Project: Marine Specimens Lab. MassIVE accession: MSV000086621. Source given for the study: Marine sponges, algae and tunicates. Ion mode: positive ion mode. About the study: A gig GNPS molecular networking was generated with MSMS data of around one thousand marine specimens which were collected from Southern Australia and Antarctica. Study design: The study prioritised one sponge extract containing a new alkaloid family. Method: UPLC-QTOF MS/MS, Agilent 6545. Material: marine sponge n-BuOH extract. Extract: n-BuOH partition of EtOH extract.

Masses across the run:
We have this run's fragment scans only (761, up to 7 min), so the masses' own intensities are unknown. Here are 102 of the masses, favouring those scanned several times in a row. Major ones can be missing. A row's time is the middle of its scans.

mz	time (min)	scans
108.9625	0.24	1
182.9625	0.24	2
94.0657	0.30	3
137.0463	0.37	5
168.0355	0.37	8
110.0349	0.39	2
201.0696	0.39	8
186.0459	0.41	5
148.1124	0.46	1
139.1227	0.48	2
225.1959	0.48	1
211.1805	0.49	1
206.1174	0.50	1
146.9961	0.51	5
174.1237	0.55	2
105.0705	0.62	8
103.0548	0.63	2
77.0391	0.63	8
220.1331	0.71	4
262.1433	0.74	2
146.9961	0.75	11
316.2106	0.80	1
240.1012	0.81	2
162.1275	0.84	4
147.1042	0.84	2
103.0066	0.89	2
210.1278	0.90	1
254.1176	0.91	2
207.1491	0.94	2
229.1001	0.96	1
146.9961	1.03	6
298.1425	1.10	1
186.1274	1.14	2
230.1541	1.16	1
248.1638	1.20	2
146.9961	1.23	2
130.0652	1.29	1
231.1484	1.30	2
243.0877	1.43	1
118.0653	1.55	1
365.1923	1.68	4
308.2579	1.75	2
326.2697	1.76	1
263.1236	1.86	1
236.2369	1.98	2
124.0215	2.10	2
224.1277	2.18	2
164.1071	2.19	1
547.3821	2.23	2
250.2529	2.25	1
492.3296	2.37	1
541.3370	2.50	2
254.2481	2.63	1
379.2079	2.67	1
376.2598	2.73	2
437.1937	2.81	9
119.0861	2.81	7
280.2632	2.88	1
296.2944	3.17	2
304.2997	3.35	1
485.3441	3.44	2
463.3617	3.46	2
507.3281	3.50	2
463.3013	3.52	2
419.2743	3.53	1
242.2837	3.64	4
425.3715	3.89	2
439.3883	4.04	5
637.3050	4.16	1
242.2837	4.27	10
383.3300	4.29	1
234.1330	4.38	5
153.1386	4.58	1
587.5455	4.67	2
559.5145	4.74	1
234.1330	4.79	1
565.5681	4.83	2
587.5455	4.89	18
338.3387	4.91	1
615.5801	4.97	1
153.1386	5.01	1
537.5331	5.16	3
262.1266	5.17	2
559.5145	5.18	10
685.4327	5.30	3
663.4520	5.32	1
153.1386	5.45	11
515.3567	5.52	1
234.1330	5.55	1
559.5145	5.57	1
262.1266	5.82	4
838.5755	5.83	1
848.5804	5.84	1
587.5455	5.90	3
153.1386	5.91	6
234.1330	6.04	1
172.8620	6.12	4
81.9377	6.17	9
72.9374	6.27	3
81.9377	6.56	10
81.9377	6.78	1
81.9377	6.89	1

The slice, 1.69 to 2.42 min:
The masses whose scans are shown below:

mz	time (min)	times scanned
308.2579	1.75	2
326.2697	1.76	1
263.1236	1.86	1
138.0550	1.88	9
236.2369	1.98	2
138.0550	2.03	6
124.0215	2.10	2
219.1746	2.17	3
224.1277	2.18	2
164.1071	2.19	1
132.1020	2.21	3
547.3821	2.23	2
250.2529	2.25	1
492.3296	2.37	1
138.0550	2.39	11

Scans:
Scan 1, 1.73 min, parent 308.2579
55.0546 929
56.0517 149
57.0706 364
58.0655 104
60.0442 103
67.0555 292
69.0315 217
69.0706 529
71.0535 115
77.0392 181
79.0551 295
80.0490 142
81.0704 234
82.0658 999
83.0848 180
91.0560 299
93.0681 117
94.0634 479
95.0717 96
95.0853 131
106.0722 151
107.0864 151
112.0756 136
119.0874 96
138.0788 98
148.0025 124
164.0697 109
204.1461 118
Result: Best ion formula, uncertain: C19H34NO2+.
Peaks:
112.0756 = C6H10NO+
107.0864 = C8H11+
95.0853 = C7H11+
83.0848 = C6H11+
82.0658 = C5H8N+
81.0704 = C6H9+
80.0490 = C5H6N+
79.0551 = C6H7+
77.0392 = C6H5+
69.0706 = C5H9+
67.0555 = C5H7+
60.0442 = C2H6NO+
58.0655 = C3H8N+
57.0706 = C4H9+
55.0546 = C4H7+

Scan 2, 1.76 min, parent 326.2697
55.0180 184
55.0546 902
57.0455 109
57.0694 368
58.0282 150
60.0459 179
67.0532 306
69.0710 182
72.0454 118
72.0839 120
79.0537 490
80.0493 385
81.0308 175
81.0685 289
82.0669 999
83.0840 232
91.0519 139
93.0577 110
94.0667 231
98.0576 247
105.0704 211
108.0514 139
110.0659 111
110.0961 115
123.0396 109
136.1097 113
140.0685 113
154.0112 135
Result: Best ion formula, uncertain: C19H36NO3+.
Peaks:
105.0704 = C8H9+
83.0840 = C6H11+
81.0685 = C6H9+
79.0537 = C6H7+
69.0710 = C5H9+
67.0532 = C5H7+
57.0694 = C4H9+
55.0546 = C4H7+
55.0180 = C3H3O+

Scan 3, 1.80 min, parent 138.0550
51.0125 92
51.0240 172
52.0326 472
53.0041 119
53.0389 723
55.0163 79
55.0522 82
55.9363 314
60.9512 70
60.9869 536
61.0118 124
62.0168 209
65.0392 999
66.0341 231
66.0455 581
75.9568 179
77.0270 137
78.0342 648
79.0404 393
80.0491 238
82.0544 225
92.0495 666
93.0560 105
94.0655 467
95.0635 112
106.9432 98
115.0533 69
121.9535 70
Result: The ion is C7H8NO2+.
Peaks:
94.0655 = C6H8N+ (CO2 lost)
92.0495 = C6H6N+ (CH2O2 lost)
80.0491 = C5H6N+ (C2H2O2 lost)
78.0342 = C5H4N+ (C2H4O2 lost)
66.0341 = C4H4N+ (C3H4O2 lost)
65.0392 = C5H5+ (C2H3NO2 lost)
55.0163 = C3H3O+ (C4H5NO lost)
53.0389 = C4H5+ (C3H3NO2 lost)
51.0240 = C4H3+ (C3H5NO2 lost)

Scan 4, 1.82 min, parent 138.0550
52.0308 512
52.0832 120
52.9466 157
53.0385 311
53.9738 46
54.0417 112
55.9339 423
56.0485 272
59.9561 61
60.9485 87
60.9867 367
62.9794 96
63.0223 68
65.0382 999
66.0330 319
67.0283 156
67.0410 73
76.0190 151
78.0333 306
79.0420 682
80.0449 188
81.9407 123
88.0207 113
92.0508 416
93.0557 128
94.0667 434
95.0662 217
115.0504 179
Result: The ion is C7H8NO2+. Likely class: Pyridines and derivatives.
Peaks:
92.0508 = C6H6N+ (CH2O2 lost)
78.0333 = C5H4N+ (C2H4O2 lost)
66.0330 = C4H4N+ (C3H4O2 lost)
65.0382 = C5H5+ (C2H3NO2 lost)
63.0223 = C5H3+ (C2H5NO2 lost)
56.0485 = C3H6N+ (C4H2O2 lost)
53.0385 = C4H5+ (C3H3NO2 lost)

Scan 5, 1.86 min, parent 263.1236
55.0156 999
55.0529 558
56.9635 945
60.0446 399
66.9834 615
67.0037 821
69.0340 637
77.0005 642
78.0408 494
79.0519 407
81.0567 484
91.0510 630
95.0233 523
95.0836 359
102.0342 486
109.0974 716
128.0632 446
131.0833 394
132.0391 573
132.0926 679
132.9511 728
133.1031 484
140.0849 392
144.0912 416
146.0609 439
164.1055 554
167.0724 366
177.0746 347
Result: Mass differences fit C5H8O4 to 131.0833, C8H13NO5 to 60.0446. Small ions: 102.0342 C7H4N+, 60.0446 C2H6NO+, 55.0529 C4H7+. Formula: undetermined. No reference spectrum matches.

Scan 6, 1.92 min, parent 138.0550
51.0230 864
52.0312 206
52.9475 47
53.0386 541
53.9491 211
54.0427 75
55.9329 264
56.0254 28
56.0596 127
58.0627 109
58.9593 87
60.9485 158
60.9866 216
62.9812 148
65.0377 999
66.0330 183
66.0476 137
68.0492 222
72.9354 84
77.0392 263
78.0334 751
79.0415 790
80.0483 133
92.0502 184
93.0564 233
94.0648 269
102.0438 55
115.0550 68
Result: The ion is C7H8NO2+.
Peaks:
94.0648 = C6H8N+ (CO2 lost)
92.0502 = C6H6N+ (CH2O2 lost)
80.0483 = C5H6N+ (C2H2O2 lost)
78.0334 = C5H4N+ (C2H4O2 lost)
77.0392 = C6H5+ (CH3NO2 lost)
68.0492 = C4H6N+ (C3H2O2 lost)
66.0330 = C4H4N+ (C3H4O2 lost)
65.0377 = C5H5+ (C2H3NO2 lost)
53.0386 = C4H5+ (C3H3NO2 lost)
51.0230 = C4H3+ (C3H5NO2 lost)

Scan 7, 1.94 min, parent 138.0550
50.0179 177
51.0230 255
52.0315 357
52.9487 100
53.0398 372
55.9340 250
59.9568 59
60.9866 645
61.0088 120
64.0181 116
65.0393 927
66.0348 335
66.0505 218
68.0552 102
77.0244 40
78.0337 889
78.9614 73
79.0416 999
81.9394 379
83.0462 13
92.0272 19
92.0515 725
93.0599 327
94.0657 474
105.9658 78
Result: The ion is C7H8NO2+.
Peaks:
94.0657 = C6H8N+ (CO2 lost)
78.0337 = C5H4N+ (C2H4O2 lost)
66.0348 = C4H4N+ (C3H4O2 lost)
65.0393 = C5H5+ (C2H3NO2 lost)
64.0181 = C4H2N+ (C3H6O2 lost)
53.0398 = C4H5+ (C3H3NO2 lost)
51.0230 = C4H3+ (C3H5NO2 lost)

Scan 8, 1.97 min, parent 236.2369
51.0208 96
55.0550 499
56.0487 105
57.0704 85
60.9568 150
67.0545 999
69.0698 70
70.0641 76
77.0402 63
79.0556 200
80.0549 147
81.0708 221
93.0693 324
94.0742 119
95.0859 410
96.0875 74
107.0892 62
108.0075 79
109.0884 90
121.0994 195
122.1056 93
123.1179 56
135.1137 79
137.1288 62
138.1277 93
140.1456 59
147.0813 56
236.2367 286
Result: Likely formula C16H29N ([M+H]+, ion C16H30N+).
Peaks:
236.2367 = precursor
138.1277 = C9H16N+ (C7H14 lost)
123.1179 = C9H15+
95.0859 = C7H11+
93.0693 = C7H9+
81.0708 = C6H9+
79.0556 = C6H7+
70.0641 = C4H8N+
69.0698 = C5H9+
67.0545 = C5H7+
57.0704 = C4H9+
56.0487 = C3H6N+
55.0550 = C4H7+
Structure candidates for C16H29N [M+H]+, most likely first:
CCCCC=CC=CC=CCCCCCCN (in silico) (0.12)
not listed (0.88)

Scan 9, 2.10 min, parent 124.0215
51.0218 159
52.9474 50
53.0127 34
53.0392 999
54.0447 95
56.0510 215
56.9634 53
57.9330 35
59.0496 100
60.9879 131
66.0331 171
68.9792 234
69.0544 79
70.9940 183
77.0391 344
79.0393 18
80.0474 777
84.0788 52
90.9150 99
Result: Small ions: 77.0391 C6H5+. Formula: undetermined. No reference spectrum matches.

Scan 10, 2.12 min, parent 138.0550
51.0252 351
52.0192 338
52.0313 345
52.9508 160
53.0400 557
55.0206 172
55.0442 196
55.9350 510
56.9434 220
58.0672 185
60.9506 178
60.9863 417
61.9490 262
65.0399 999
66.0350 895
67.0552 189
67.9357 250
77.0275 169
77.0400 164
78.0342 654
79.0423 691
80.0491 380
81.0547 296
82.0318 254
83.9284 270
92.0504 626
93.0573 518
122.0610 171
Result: The ion is C7H8NO2+. Likely class: Pyridines and derivatives. A better scan would help confirm this.
Peaks:
92.0504 = C6H6N+ (CH2O2 lost)
80.0491 = C5H6N+ (C2H2O2 lost)
78.0342 = C5H4N+ (C2H4O2 lost)
77.0400 = C6H5+ (CH3NO2 lost)
67.0552 = C5H7+ (C2HNO2 lost)
66.0350 = C4H4N+ (C3H4O2 lost)
65.0399 = C5H5+ (C2H3NO2 lost)
53.0400 = C4H5+ (C3H3NO2 lost)
52.0192 = C3H2N+ (C4H6O2 lost)

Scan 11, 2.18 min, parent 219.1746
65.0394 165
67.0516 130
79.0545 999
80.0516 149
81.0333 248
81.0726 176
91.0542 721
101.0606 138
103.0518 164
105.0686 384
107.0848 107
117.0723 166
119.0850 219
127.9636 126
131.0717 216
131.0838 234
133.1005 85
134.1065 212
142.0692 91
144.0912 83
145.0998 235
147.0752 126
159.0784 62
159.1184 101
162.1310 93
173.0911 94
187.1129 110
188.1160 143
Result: The ion is C15H23O+.
Peaks:
145.0998 = C11H13+ (C4H10O lost)
133.1005 = C10H13+ (C5H10O lost)
119.0850 = C9H11+
107.0848 = C8H11+
105.0686 = C8H9+
91.0542 = C7H7+
81.0333 = C5H5O+
79.0545 = C6H7+
65.0394 = C5H5+

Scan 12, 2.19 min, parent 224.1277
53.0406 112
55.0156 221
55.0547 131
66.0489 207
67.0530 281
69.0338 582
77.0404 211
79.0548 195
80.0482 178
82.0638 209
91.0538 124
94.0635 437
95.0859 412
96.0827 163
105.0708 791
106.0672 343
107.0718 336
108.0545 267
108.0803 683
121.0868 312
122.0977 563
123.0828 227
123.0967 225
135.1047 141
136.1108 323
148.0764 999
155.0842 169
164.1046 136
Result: The ion is C12H18NO3+.
Peaks:
148.0764 = C9H10NO+ (C3H8O2 lost)
136.1108 = C9H14N+ (C3H4O3 lost)
122.0977 = C8H12N+
121.0868 = C5H13O3+
108.0803 = C7H10N+
105.0708 = C8H9+
95.0859 = C7H11+
94.0635 = C6H8N+
91.0538 = C7H7+
82.0638 = C5H8N+
80.0482 = C5H6N+
79.0548 = C6H7+
69.0338 = C4H5O+
67.0530 = C5H7+
55.0547 = C4H7+

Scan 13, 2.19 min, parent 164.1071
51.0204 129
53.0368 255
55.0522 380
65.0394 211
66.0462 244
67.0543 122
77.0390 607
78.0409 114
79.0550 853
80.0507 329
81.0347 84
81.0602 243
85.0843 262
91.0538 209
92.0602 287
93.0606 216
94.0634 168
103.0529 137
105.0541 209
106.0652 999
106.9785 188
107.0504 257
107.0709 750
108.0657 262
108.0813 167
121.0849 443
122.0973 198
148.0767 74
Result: Likely formula C10H13NO ([M+H]+, ion C10H14NO+).
Peaks:
148.0767 = C9H10NO+ (CH4 lost)
122.0973 = C8H12N+ (C2H2O lost)
108.0813 = C7H10N+ (C3H4O lost)
107.0504 = C7H7O+ (C3H7N lost)
106.0652 = C7H8N+ (C3H6O lost)
103.0529 = C8H7+ (C2H7NO lost)
91.0538 = C7H7+ (C3H7NO lost)
81.0347 = C5H5O+ (C5H9N lost)
80.0507 = C5H6N+ (C5H8O lost)
79.0550 = C6H7+ (C4H7NO lost)
77.0390 = C6H5+ (C4H9NO lost)
67.0543 = C5H7+ (C5H7NO lost)
65.0394 = C5H5+ (C5H9NO lost)

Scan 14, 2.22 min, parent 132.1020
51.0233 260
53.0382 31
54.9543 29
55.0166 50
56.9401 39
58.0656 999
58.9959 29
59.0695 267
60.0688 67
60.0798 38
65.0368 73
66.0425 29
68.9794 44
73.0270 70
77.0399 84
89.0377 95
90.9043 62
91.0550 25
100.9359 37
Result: The ion is C6H14NO2+. A better scan would help confirm this.
Peaks:
73.0270 = C3H5O2+ (C3H9N lost)
58.0656 = C3H8N+ (C3H6O2 lost)
55.0166 = C3H3O+
51.0233 = C4H3+
Structure candidates, most likely first:
Alanine betaine, CC(C(=O)[O-])[N+](C)(C)C as [M+H]+ (0.26)
(2-methoxy-2-oxoethyl)-trimethylazanium, COC(=O)C[N+](C)(C)C as [M]+ (0.05)
Beta-alanine betaine, C[N+](C)(C)CCC(=O)[O-] as [M+H]+ (0.04)
(3-hydroxy-2-oxopropyl)-trimethylazanium, C[N+](C)(C)CC(=O)CO as [M]+ (0.03)
not listed (0.62)

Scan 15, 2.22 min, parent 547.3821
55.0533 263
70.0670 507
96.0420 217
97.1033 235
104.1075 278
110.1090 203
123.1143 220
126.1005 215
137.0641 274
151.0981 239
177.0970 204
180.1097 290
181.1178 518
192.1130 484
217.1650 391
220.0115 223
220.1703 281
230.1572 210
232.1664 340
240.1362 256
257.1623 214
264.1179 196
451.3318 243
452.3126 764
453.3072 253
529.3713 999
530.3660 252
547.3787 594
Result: Mass differences fit H2O to 529.3713. Small ions: 104.1075 C5H14NO+, 55.0533 C4H7+. Commonly read as 104.1075 (choline), though other structures fit. Formula candidates: C30H51N4O5+ 0.19. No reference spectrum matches.

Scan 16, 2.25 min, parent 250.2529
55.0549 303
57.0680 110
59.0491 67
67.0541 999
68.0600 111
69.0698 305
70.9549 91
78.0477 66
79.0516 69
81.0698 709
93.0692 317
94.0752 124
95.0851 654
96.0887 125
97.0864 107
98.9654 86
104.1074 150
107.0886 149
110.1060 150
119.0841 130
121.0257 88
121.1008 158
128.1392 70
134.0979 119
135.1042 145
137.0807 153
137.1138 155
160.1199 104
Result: Best ion formula, uncertain: C17H32N+.
Peaks:
121.1008 = C9H13+
119.0841 = C9H11+
95.0851 = C7H11+
93.0692 = C7H9+
81.0698 = C6H9+
69.0698 = C5H9+
67.0541 = C5H7+
55.0549 = C4H7+

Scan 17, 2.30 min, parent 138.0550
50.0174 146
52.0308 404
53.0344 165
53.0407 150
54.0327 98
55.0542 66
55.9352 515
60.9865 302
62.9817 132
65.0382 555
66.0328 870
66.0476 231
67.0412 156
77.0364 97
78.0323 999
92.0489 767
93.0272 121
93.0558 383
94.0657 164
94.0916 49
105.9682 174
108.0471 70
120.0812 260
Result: The ion is C7H8NO2+. Likely class: Pyridines and derivatives.
Peaks:
94.0657 = C6H8N+ (CO2 lost)
92.0489 = C6H6N+ (CH2O2 lost)
78.0323 = C5H4N+ (C2H4O2 lost)
66.0328 = C4H4N+ (C3H4O2 lost)
65.0382 = C5H5+ (C2H3NO2 lost)
55.0542 = C4H7+ (C3HNO2 lost)

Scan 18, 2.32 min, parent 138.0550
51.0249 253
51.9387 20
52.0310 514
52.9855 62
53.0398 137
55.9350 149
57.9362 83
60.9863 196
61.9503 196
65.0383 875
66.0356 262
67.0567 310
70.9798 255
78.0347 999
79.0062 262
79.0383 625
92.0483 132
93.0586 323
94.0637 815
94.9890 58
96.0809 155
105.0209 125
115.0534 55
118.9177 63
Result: The ion is C7H8NO2+.
Peaks:
94.0637 = C6H8N+ (CO2 lost)
92.0483 = C6H6N+ (CH2O2 lost)
78.0347 = C5H4N+ (C2H4O2 lost)
65.0383 = C5H5+ (C2H3NO2 lost)
53.0398 = C4H5+ (C3H3NO2 lost)

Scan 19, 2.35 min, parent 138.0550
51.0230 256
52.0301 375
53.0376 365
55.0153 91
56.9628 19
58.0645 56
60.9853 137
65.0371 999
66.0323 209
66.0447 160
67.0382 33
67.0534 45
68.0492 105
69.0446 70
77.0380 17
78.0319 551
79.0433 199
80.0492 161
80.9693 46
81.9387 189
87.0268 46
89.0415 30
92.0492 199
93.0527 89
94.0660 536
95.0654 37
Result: The ion is C7H8NO2+. Likely class: Pyridines and derivatives.
Peaks:
94.0660 = C6H8N+ (CO2 lost)
92.0492 = C6H6N+ (CH2O2 lost)
80.0492 = C5H6N+ (C2H2O2 lost)
68.0492 = C4H6N+ (C3H2O2 lost)
67.0534 = C5H7+ (C2HNO2 lost)
66.0323 = C4H4N+ (C3H4O2 lost)
65.0371 = C5H5+ (C2H3NO2 lost)
53.0376 = C4H5+ (C3H3NO2 lost)
51.0230 = C4H3+ (C3H5NO2 lost)

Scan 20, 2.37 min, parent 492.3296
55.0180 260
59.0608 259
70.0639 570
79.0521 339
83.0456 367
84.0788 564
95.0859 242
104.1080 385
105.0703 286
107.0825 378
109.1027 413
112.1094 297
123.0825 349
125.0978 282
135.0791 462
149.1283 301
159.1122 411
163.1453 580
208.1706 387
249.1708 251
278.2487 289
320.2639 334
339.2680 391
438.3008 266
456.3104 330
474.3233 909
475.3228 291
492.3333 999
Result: Best ion formula, uncertain: C28H46NO6+.

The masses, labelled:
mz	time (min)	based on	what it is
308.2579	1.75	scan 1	tentatively C19H34NO2+
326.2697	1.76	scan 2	tentatively C19H36NO3+
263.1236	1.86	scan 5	unassigned
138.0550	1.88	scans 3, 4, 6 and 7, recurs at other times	C7H8NO2+ (perhaps background, or a peak's tail)
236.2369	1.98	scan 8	probably C16H29N [M+H]+
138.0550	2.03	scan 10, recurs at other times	probably C7H8NO2+ (perhaps background, or a peak's tail)
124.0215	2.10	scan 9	unassigned
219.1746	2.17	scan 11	C15H23O+
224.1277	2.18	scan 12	C12H18NO3+
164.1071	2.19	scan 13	probably C10H13NO [M+H]+
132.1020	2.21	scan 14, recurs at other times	probably C6H14NO2+ (perhaps background, or a peak's tail)
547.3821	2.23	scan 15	unassigned
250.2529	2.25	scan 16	tentatively C17H32N+
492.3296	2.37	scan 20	tentatively C28H46NO6+
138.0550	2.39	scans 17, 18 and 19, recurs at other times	C7H8NO2+ (perhaps background, or a peak's tail)